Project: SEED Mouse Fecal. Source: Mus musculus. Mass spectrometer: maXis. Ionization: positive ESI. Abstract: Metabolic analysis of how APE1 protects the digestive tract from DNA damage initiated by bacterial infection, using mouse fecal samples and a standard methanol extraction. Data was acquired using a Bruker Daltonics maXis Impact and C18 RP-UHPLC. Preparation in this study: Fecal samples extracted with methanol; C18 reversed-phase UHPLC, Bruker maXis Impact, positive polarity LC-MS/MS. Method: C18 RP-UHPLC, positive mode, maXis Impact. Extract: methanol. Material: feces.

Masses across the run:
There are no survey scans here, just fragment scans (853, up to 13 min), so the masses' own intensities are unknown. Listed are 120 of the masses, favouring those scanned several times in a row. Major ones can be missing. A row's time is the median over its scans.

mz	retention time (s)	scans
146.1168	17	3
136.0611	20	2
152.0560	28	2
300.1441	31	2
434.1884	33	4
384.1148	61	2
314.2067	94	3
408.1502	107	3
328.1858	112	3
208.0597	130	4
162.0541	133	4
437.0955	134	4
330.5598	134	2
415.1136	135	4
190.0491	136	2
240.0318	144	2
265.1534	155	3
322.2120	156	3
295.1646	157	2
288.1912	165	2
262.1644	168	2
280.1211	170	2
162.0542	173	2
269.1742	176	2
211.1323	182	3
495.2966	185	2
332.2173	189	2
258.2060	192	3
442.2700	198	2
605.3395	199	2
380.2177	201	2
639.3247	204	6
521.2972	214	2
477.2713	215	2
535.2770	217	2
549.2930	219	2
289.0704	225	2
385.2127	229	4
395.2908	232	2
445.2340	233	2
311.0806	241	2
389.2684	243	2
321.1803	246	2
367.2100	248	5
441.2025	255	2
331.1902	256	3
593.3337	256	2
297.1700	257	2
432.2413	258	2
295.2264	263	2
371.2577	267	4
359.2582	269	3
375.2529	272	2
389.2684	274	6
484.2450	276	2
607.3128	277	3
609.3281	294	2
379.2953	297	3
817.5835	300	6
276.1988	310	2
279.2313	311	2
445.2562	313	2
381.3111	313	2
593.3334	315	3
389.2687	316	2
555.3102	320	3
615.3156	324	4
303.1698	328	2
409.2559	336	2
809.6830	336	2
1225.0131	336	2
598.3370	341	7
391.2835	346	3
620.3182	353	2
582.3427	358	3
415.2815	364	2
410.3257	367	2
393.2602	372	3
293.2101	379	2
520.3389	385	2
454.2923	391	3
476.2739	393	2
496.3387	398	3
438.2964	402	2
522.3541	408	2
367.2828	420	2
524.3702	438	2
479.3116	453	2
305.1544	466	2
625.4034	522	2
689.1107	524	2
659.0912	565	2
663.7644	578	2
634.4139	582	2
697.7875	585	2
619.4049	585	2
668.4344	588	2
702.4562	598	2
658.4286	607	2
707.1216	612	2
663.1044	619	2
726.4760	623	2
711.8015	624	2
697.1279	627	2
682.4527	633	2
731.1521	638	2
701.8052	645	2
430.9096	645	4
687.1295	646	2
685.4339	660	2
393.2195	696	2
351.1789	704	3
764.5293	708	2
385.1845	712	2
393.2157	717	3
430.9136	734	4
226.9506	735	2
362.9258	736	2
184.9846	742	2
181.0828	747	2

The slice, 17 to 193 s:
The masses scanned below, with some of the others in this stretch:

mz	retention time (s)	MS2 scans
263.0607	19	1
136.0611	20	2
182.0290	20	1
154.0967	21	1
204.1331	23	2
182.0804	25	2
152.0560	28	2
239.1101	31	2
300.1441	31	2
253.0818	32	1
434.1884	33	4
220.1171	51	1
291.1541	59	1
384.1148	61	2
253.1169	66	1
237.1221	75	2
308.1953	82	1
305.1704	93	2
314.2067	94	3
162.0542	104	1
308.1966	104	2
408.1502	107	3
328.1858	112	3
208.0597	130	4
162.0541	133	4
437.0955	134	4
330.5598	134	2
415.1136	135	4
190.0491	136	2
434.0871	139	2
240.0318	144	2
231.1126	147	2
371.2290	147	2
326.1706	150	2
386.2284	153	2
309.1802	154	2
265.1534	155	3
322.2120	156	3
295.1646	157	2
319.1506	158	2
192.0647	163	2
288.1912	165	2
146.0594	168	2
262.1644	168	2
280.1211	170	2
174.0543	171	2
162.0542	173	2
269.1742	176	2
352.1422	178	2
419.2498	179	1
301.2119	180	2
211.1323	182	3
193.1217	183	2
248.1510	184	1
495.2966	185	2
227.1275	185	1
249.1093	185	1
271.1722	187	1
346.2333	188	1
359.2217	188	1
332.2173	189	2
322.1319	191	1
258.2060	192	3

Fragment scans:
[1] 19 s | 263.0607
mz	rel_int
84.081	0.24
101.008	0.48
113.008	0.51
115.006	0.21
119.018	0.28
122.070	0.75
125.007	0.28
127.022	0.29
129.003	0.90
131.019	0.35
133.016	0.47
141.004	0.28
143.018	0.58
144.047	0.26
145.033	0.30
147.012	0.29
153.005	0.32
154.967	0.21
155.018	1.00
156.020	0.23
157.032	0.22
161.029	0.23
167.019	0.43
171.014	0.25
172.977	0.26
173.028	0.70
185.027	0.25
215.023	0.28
Losses from the precursor: C5H8O4 to 131.019, C6H10O5 to 101.008. No confident formula. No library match.

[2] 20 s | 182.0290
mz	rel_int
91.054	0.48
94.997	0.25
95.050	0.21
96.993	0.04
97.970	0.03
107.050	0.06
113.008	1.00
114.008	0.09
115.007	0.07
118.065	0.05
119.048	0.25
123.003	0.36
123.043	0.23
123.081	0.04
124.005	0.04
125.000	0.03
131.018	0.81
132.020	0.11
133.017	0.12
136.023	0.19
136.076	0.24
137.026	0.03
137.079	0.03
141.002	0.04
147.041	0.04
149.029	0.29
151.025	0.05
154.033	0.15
Losses from the precursor: CO to 154.033, CH2O2 to 136.023. Low-mass fragments fit 107.050 C7H7O+, 95.050 C6H7O+. No confident formula. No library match.

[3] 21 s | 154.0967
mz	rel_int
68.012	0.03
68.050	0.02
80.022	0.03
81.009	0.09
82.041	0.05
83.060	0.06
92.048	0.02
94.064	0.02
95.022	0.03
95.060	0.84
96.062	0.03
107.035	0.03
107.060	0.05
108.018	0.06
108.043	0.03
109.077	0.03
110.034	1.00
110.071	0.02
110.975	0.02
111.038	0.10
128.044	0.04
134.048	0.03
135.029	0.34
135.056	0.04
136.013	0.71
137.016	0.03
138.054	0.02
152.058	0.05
[M+H]+ of C7H11N3O; a weak lead is N-Acetylhistamine, CC(=O)NCCc1c[nH]cn1 or something close to it.
Possible structures for C7H11N3O [M+H]+ (probability):
  N-Acetylhistamine, CC(=O)NCCc1c[nH]cn1: 44%
  something else: 56%
Assigned peaks:
  110.034 C4H4N3O+ loss of C3H8
  107.060 C6H7N2+ loss of CH5NO
  95.060 C5H7N2+ loss of C2H5NO
  83.060 C4H7N2+ loss of C3H5NO
  81.009 C3HN2O+ loss of C4H11N

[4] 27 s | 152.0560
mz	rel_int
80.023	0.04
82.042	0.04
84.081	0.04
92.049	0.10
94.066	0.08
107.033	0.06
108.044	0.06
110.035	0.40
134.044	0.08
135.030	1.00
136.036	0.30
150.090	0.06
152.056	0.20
The ion is C5H6N5O+. A better scan would help confirm this.
Assigned peaks:
  152.056 C5H6N5O+ precursor
  135.030 C5H3N4O+ loss of NH3
  110.035 C4H4N3O+ loss of CH2N2
  80.023 C3H2N3+ loss of C2H4N2O

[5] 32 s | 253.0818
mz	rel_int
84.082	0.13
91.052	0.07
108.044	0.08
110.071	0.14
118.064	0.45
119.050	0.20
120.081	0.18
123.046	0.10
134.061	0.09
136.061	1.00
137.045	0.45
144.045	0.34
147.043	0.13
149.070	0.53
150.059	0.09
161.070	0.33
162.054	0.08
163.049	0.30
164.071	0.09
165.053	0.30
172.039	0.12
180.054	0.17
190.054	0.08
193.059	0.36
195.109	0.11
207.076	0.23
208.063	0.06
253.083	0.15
Ion formula probably C11H13N2O5+. A better scan would help confirm this.
Assigned peaks:
  253.083 C11H13N2O5+ precursor
  207.076 C10H11N2O3+ loss of CH2O2
  193.059 C9H9N2O3+ loss of C2H4O2
  172.039 C10H6NO2+
  165.053 C9H9O3+ loss of C2H4N2O2
  164.071 C9H10NO2+ loss of C2H3NO3
  163.049 C8H7N2O2+ loss of C3H6O3
  162.054 C9H8NO2+ loss of C2H5NO3
  161.070 C9H9N2O+ loss of C2H4O4
  149.070 C8H9N2O+
  147.043 C9H7O2+
  137.045 C4H9O5+
  136.061 C7H8N2O+•
  120.081 C8H10N+
  118.064 C8H8N+
  108.044 C6H6NO+

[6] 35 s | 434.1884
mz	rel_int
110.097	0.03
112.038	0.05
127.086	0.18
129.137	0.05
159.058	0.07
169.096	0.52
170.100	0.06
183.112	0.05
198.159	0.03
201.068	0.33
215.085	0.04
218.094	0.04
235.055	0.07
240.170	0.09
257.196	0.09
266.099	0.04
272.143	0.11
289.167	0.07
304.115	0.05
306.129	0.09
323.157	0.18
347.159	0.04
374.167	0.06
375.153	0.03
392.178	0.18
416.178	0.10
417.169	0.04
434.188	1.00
Ion C17H32N5O4S2+, likely [M+H]+ of C17H31N5O4S2; structure open. A better scan would help confirm this.
Assigned peaks:
  434.188 C17H32N5O4S2+ precursor
  416.178 C17H30N5O3S2+ loss of H2O
  392.178 C15H30N5O3S2+ loss of C2H2O
  374.167 C15H28N5O2S2+ loss of C2H4O2
  306.129 C12H24N3O2S2+
  289.167 C12H25N4O2S+
  257.196 C12H25N4O2+
  240.170 C12H22N3O2+
  198.159 C10H20N3O+
  183.112 C9H15N2O2+
  169.096 C8H13N2O2+
  159.058 C6H11N2OS+
  129.137 C7H17N2+
  127.086 C6H11N2O+
  112.038 C5H6NO2+
  110.097 C7H12N+

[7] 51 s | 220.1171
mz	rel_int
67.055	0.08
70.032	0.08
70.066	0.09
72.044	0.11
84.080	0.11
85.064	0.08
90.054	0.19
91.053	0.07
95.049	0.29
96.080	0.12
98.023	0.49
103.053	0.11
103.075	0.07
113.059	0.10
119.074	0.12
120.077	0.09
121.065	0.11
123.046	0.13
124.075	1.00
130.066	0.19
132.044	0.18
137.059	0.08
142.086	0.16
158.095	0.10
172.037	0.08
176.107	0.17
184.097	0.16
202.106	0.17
[M+H]+ of C9H17NO5, probably pantothenic acid, CC(C)(CO)C(O)C(=O)NCCC(=O)O. Class: Organooxygen compounds.
Possible structures for C9H17NO5 [M+H]+ (probability):
  pantothenic acid, CC(C)(CO)C(O)C(=O)NCCC(=O)O: 88%
  something else: 12%
Assigned peaks:
  202.106 C9H16NO4+ loss of H2O
  184.097 C9H14NO3+ loss of 2 H2O
  142.086 C7H12NO2+ loss of C2H6O3
  137.059 C8H9O2+
  132.044 C8H6NO+
  124.075 C7H10NO+
  113.059 C6H9O2+
  103.075 C5H11O2+
  103.053 C8H7+
  98.023 C4H4NO2+
  96.080 C6H10N+
  95.049 C6H7O+
  91.053 C7H7+
  90.054 C3H8NO2+
  85.064 C5H9O+
  84.080 C5H10N+
  72.044 C3H6NO+
  70.066 C4H8N+

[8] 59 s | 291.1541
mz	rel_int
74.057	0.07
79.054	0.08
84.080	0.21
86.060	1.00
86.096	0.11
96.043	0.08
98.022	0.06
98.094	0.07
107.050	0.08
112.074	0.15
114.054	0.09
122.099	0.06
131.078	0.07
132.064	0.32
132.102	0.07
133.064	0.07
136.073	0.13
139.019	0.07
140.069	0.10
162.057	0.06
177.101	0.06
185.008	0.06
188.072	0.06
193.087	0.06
Ion formula probably C12H23N2O6+. This spectrum alone may not be enough to confirm it.
Assigned peaks:
  177.101 C10H13N2O+
  140.069 C7H10NO2+
  132.102 C6H14NO2+
  132.064 C5H10NO3+
  114.054 C5H8NO2+
  98.022 C4H4NO2+
  96.043 C5H6NO+
  86.096 C5H12N+
  86.060 C4H8NO+
  84.080 C5H10N+
  79.054 C6H7+

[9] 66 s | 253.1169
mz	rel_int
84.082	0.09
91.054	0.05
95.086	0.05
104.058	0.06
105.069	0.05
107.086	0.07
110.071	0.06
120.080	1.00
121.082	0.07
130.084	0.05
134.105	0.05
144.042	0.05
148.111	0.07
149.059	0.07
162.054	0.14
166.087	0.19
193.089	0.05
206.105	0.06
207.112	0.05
[M+H]+ of C12H16N2O4; a weak lead is Ser-phe, NC(CO)C(=O)NC(Cc1ccccc1)C(=O)O or something close to it. Class: Carboxylic acids and derivatives.
Assigned peaks:
  207.112 C11H15N2O2+ loss of CH2O2
  162.054 C9H8NO2+ loss of C3H9NO2
  149.059 C9H9O2+
  148.111 C10H14N+
  120.080 C8H10N+
  105.069 C8H9+
  95.086 C7H11+
  91.054 C7H7+

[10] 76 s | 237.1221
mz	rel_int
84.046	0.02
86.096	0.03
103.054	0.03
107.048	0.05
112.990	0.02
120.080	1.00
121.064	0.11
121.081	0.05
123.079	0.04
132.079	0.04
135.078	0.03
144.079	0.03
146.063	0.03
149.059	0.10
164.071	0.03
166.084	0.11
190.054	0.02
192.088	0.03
Ion C12H17N2O3+, likely [M+H]+ of C12H16N2O3; structure open. Class: Carboxylic acids and derivatives. A better scan would help confirm this.
Possible structures for C12H16N2O3 [M+H]+ (probability):
  Ala-phe, CC(N)C(=O)NC(Cc1ccccc1)C(=O)O: 14%
  something else: 86%
Assigned peaks:
  166.084 C9H12NO2+ loss of C3H5NO
  149.059 C9H9O2+ loss of C3H8N2O
  121.064 C8H9O+
  120.080 C8H10N+
  107.048 C7H7O+

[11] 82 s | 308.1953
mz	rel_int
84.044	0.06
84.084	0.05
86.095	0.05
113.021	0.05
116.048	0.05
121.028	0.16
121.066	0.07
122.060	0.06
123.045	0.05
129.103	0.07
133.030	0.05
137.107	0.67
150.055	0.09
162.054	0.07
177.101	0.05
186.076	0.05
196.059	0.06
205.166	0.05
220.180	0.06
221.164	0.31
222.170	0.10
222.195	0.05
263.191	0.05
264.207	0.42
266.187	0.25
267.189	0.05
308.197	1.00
Ion C16H26N3O3+, likely [M+H]+ of C16H25N3O3; structure open. A better scan would help confirm this.
Assigned peaks:
  308.197 C16H26N3O3+ precursor
  264.207 C15H26N3O+ loss of CO2
  222.195 C13H24N3+ loss of C3H2O3
  222.170 C13H22N2O+•
  221.164 C13H21N2O+ loss of C3H5NO2
  220.180 C13H22N3+ loss of C3H4O3
  177.101 C10H13N2O+
  162.054 C9H8NO2+
  150.055 C8H8NO2+
  137.107 C8H13N2+
  129.103 C6H13N2O+
  122.060 C7H8NO+
  121.028 C7H5O2+
  116.048 C8H6N+
  84.044 C4H6NO+

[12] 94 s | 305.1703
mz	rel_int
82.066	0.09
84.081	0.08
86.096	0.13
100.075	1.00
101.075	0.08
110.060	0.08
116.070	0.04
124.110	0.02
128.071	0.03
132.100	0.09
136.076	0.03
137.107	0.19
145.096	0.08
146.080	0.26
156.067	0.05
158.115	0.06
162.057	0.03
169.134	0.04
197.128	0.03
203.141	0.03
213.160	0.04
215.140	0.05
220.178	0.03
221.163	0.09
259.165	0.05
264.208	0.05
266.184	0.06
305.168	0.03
Ion C13H25N2O6+, likely [M+H]+ of C13H24N2O6; structure open.
Assigned peaks:
  305.168 C13H25N2O6+ precursor
  259.165 C12H23N2O4+ loss of CH2O2
  215.140 C10H19N2O3+ loss of C3H6O3
  146.080 C6H12NO3+
  145.096 C6H13N2O2+
  137.107 C8H13N2+
  132.100 C6H14NO2+
  116.070 C5H10NO2+
  110.060 C6H8NO+
  100.075 C5H10NO+
  86.096 C5H12N+
  84.081 C5H10N+

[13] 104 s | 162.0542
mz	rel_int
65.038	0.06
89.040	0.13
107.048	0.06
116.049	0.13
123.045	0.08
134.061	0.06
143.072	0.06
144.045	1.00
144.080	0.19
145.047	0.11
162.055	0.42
Ion C9H8NO2+, likely [M+H]+ of C9H7NO2; structure open. A better scan would help confirm this.
Possible structures for C9H7NO2 [M+H]+ (probability):
  2,8-Quinolinediol, O=c1ccc2cccc(O)c2[nH]1: 7%
  quinoline-2,6-diol, Oc1ccc2nc(O)ccc2c1: 7%
  2,4-Quinolinediol, Oc1cc(O)c2ccccc2n1: 5%
  1,5-isoquinolinediol, O=c1[nH]ccc2c(O)cccc12: 5%
  7-hydroxy-1H-quinolin-2-one, O=c1ccc2ccc(O)cc2[nH]1: 3%
  something else: 73%
Assigned peaks:
  162.055 C9H8NO2+ precursor
  144.045 C9H6NO+ loss of H2O
  116.049 C8H6N+ loss of CH2O2
  107.048 C7H7O+ loss of C2HNO
  65.038 C5H5+ loss of C4H3NO2

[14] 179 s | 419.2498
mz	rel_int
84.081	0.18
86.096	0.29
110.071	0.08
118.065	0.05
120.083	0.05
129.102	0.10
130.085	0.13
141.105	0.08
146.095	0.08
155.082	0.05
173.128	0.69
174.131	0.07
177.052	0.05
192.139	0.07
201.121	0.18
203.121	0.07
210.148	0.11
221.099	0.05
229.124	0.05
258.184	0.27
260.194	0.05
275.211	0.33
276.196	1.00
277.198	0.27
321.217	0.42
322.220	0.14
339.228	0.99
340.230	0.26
Ion formula probably C18H35N4O7+. A better scan would help confirm this.
Possible structures for C18H34N4O7 [M+H]+ (probability):
  CC(C)CC(NC(=O)C(NC(=O)C(NC(=O)C(N)CO)C(C)O)C(C)C)C(=O)O: 14%
  CCC(C)C(NC(=O)C(NC(=O)C(NC(=O)C(N)CO)C(C)O)C(C)C)C(=O)O (in silico): 3%
  something else: 83%
Assigned peaks:
  276.196 C17H26NO2+
  275.211 C17H27N2O+
  260.194 C12H26N3O3+
  258.184 C17H24NO+
  210.148 C12H20NO2+
  201.121 C9H17N2O3+
  192.139 C12H18NO+
  173.128 C8H17N2O2+
  155.082 C7H11N2O2+
  146.095 C10H12N+
  130.085 C6H12NO2+
  129.102 C6H13N2O+
  118.065 C8H8N+
  110.071 C5H8N3+
  86.096 C5H12N+
  84.081 C5H10N+

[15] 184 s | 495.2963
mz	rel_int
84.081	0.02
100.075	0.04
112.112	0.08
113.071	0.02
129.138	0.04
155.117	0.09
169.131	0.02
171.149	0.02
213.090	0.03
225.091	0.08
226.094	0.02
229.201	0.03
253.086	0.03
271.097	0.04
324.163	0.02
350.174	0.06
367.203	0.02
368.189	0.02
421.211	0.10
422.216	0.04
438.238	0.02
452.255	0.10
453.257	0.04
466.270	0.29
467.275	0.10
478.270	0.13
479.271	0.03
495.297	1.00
Ion C28H39N4O4+, likely [M+H]+ of C28H38N4O4; structure open. Class: Macrolactams.
Possible structures for C28H38N4O4 [M+H]+ (probability):
  O=C1CC2NCCCNCCCCN(CCCN1)C(=O)CCc1ccc(O)c(c1)Oc1ccc2cc1 (in silico): 17%
  something else: 83%
Assigned peaks:
  495.297 C28H39N4O4+ precursor
  478.270 C28H36N3O4+ loss of NH3
  466.270 C27H36N3O4+ loss of CH3N
  452.255 C26H34N3O4+ loss of C2H5N
  438.238 C25H32N3O4+ loss of C3H7N
  421.211 C25H29N2O4+ loss of C3H10N2
  350.174 C22H24NO3+
  253.086 C16H13O3+
  229.201 C11H25N4O+
  225.091 C15H13O2+
  213.090 C14H13O2+
  171.149 C9H19N2O+
  155.117 C8H15N2O+
  129.138 C7H17N2+
  113.071 C5H9N2O+
  112.112 C7H14N+
  100.075 C5H10NO+
  84.081 C5H10N+

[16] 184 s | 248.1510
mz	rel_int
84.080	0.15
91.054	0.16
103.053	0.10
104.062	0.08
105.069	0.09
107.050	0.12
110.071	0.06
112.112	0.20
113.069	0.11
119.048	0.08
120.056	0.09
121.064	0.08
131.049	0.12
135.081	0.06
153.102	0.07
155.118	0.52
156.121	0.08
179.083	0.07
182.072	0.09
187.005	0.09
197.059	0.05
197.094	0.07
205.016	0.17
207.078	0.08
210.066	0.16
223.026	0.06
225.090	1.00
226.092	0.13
Low-mass fragments fit 155.118 C8H15N2O+, 112.112 C7H14N+, 84.080 C5H10N+. No confident formula. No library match.

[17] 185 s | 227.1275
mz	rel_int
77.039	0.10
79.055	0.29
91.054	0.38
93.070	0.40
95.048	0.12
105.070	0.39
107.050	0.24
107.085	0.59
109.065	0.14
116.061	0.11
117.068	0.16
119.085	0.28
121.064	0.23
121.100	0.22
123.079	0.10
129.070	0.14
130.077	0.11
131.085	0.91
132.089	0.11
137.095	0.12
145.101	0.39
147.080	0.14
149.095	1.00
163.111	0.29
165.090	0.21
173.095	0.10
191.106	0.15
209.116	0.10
Level 2: 12-hydroxyjasmonic acid | C12H18O4 | [M+H]+ | O=C(O)CC1CCC(=O)C1CC=CCCO. Belongs to Fatty Acyls.
Assigned peaks:
  209.116 C12H17O3+ loss of H2O
  191.106 C12H15O2+ loss of 2 H2O
  173.095 C12H13O+ loss of 3 H2O
  165.090 C10H13O2+ loss of C2H6O2
  163.111 C11H15O+ loss of CH2O2 + H2O
  149.095 C10H13O+ loss of C2H6O3
  147.080 C10H11O+
  145.101 C11H13+
  137.095 C9H13O+ loss of C3H6O3
  131.085 C10H11+
  130.077 C10H10+•
  129.070 C10H9+
  123.079 C8H11O+
  121.100 C9H13+
  121.064 C8H9O+
  119.085 C9H11+
  117.068 C9H9+
  116.061 C9H8+•
  109.065 C7H9O+
  107.085 C8H11+
  105.070 C8H9+
  95.048 C6H7O+
  93.070 C7H9+
  91.054 C7H7+
  79.055 C6H7+
  77.039 C6H5+

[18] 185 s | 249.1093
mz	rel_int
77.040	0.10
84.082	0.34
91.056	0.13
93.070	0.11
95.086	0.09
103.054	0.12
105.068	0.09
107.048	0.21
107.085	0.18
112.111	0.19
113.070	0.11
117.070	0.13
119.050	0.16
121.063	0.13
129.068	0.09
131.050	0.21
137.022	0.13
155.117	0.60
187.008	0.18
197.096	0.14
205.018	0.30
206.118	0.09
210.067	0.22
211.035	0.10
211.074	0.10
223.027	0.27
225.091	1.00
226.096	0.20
Appears at about the same time as scan 17, and the two masses fit one molecule, C12H18O4, as [M+H]+ there and [M+Na]+ here. Going by this scan only: Low-mass fragments fit 113.070 C5H9N2O+, 112.111 C7H14N+, 107.085 C8H11+, 95.086 C7H11+, 93.070 C7H9+. No confident formula. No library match.

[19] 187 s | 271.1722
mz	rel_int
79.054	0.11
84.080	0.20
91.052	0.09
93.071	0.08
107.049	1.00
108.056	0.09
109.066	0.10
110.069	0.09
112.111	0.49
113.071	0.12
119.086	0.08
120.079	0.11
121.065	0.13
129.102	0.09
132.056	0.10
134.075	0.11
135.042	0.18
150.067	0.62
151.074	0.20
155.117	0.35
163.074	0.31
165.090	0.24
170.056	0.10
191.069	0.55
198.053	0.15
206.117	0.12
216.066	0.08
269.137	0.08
Low-mass fragments fit 112.111 C7H14N+, 93.071 C7H9+, 84.080 C5H10N+, 79.054 C6H7+. No confident formula. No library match.

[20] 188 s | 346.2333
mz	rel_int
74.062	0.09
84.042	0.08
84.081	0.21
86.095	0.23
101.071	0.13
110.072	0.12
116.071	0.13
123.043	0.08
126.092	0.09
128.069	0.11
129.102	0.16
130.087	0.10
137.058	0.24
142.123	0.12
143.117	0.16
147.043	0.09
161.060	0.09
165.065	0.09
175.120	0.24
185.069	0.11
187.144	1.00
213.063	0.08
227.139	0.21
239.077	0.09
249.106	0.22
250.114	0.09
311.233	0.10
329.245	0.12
Ion C16H32N3O5+, likely [M+H]+ of C16H31N3O5; structure open. Class: Polypeptides. A better scan would help confirm this.
Possible structures for C16H31N3O5 [M+H]+ (probability):
  Thr-Ile-Leu, CCC(C)C(NC(=O)C(N)C(C)O)C(=O)NC(CC(C)C)C(=O)O: 9%
  Thr-Ile-Ile, CCC(C)C(NC(=O)C(NC(=O)C(N)C(C)O)C(C)CC)C(=O)O: 7%
  Thr-Leu-Ile, CCC(C)C(NC(=O)C(CC(C)C)NC(=O)C(N)C(C)O)C(=O)O: 5%
  Thr-Leu-Leu, CC(C)CC(NC(=O)C(CC(C)C)NC(=O)C(N)C(C)O)C(=O)O: 4%
  something else: 75%
Assigned peaks:
  227.139 C11H19N2O3+
  187.144 C9H19N2O2+
  185.069 C11H9N2O+
  165.065 C8H9N2O2+
  161.060 C10H9O2+
  147.043 C9H7O2+
  143.117 C7H15N2O+
  142.123 C8H16NO+
  130.087 C6H12NO2+
  129.102 C6H13N2O+
  128.069 C6H10NO2+
  126.092 C7H12NO+
  123.043 C7H7O2+
  116.071 C5H10NO2+
  101.071 C4H9N2O+
  86.095 C5H12N+
  84.081 C5H10N+

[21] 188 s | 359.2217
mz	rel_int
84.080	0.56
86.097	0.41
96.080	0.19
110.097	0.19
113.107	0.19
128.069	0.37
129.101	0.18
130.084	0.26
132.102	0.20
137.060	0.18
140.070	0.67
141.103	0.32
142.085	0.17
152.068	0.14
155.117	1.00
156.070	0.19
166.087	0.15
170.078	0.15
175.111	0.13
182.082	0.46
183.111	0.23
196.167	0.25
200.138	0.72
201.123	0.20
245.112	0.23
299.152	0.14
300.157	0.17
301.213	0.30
Low-mass fragments fit 166.087 C9H12NO2+, 137.060 C8H9O2+, 113.107 C6H13N2+, 110.097 C7H12N+, 96.080 C6H10N+, 86.097 C5H12N+, 84.080 C5H10N+. No confident formula. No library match.

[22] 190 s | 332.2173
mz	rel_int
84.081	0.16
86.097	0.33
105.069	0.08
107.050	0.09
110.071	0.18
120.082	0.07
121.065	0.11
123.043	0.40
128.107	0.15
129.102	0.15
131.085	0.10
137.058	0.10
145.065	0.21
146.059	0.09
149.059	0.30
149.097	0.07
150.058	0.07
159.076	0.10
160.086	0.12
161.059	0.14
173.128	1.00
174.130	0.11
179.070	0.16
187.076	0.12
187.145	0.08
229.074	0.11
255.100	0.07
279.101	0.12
Ion formula probably C15H30N3O5+.
Possible structures for C15H29N3O5 [M+H]+ (probability):
  Ser-Leu-Leu, CC(C)CC(NC(=O)C(CC(C)C)NC(=O)C(N)CO)C(=O)O: 23%
  Ser-Ile-Ile, CCC(C)C(NC(=O)C(NC(=O)C(N)CO)C(C)CC)C(=O)O: 12%
  Ser-Ile-Leu, CCC(C)C(NC(=O)C(N)CO)C(=O)NC(CC(C)C)C(=O)O: 5%
  something else: 60%
Assigned peaks:
  179.070 C10H11O3+
  173.128 C8H17N2O2+
  161.059 C10H9O2+
  160.086 C9H10N3+
  159.076 C6H11N2O3+
  149.059 C9H9O2+
  146.059 C9H8NO+
  145.065 C10H9O+
  131.085 C10H11+
  129.102 C6H13N2O+
  128.107 C7H14NO+
  123.043 C7H7O2+
  121.065 C8H9O+
  110.071 C5H8N3+
  107.050 C7H7O+
  105.069 C8H9+
  86.097 C5H12N+
  84.081 C5H10N+

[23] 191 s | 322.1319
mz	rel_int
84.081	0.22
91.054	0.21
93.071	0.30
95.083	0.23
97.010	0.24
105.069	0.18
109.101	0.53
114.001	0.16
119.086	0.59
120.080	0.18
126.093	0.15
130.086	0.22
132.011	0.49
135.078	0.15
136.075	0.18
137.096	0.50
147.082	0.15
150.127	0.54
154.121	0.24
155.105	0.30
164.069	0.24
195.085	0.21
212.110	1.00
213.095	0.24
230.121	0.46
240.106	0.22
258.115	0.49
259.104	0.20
Ion formula probably C13H24NO6S+.
Assigned peaks:
  259.104 C11H17NO6+•
  258.115 C12H20NO3S+ loss of CH2O2 + H2O
  230.121 C11H20NO2S+ loss of C2H4O4
  213.095 C11H17O2S+
  212.110 C11H18NOS+
  195.085 C7H15O6+
  164.069 C9H10NO2+
  154.121 C9H16NO+
  150.127 C10H16N+
  137.096 C9H13O+
  136.075 C8H10NO+
  132.011 C4H6NO2S+
  130.086 C6H12NO2+
  120.080 C8H10N+
  119.086 C9H11+
  114.001 C4H4NOS+
  109.101 C8H13+
  105.069 C8H9+
  97.010 C5H5S+
  91.054 C7H7+
  84.081 C5H10N+

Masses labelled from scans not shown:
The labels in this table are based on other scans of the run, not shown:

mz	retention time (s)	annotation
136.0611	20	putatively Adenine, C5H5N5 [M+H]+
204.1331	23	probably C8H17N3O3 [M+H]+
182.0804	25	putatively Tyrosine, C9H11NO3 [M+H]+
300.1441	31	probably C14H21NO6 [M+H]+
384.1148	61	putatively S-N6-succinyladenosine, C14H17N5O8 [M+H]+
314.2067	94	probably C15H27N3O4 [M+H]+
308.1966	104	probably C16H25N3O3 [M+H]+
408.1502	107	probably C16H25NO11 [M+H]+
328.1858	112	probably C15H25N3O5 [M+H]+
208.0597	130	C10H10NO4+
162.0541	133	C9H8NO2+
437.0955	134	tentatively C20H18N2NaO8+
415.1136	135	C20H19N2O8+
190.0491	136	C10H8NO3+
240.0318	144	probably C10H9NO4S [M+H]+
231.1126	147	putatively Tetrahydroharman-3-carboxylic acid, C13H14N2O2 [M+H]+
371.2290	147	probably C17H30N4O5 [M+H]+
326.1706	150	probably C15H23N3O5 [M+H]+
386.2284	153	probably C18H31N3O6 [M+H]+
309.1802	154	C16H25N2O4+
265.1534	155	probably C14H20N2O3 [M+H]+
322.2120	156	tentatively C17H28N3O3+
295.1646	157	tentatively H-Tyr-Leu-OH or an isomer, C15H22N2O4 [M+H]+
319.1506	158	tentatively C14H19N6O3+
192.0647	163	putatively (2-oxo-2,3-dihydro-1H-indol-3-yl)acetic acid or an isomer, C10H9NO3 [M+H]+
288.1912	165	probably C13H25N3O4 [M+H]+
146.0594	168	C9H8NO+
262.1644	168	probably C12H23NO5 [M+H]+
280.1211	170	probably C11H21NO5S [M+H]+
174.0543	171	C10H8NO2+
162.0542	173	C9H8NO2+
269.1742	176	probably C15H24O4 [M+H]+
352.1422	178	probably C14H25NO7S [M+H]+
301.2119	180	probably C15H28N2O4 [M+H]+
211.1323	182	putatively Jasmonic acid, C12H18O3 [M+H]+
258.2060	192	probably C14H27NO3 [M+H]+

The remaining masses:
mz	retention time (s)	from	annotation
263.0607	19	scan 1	unlabelled
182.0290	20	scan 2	unlabelled
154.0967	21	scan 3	tentatively N-Acetylhistamine or an isomer, C7H11N3O [M+H]+
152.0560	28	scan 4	probably C5H6N5O+
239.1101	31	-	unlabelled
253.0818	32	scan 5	tentatively C11H13N2O5+
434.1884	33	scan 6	probably C17H31N5O4S2 [M+H]+
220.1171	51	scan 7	likely pantothenic acid, C9H17NO5 [M+H]+
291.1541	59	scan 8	tentatively C12H23N2O6+
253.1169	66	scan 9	tentatively Ser-phe or an isomer, C12H16N2O4 [M+H]+
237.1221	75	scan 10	probably C12H16N2O3 [M+H]+
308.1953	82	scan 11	probably C16H25N3O3 [M+H]+
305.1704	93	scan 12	probably C13H24N2O6 [M+H]+
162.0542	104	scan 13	probably C9H7NO2 [M+H]+
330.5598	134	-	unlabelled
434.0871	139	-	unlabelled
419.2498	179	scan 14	tentatively C18H35N4O7+
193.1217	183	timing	probably [M+H-H2O]+ of the molecule that gives 211.1323 (putatively Jasmonic acid)
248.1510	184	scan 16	unlabelled
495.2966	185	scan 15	probably C28H38N4O4 [M+H]+
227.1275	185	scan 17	putatively 12-hydroxyjasmonic acid, C12H18O4 [M+H]+
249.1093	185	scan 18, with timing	probably [M+Na]+ of the molecule that gives 227.1275 (putatively 12-hydroxyjasmonic acid)
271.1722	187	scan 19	unlabelled
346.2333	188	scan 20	probably C16H31N3O5 [M+H]+
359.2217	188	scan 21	unlabelled
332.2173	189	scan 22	tentatively C15H30N3O5+
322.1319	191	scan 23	tentatively C13H24NO6S+

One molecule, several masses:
- At 182 s, 2 masses probably come from one molecule, putatively Jasmonic acid (C12H18O3): 211.1323 [M+H]+ and 193.1217 [M+H-H2O]+.
- At 185 s, 2 masses probably come from one molecule, putatively 12-hydroxyjasmonic acid (C12H18O4): 227.1275 [M+H]+ and 249.1093 [M+Na]+.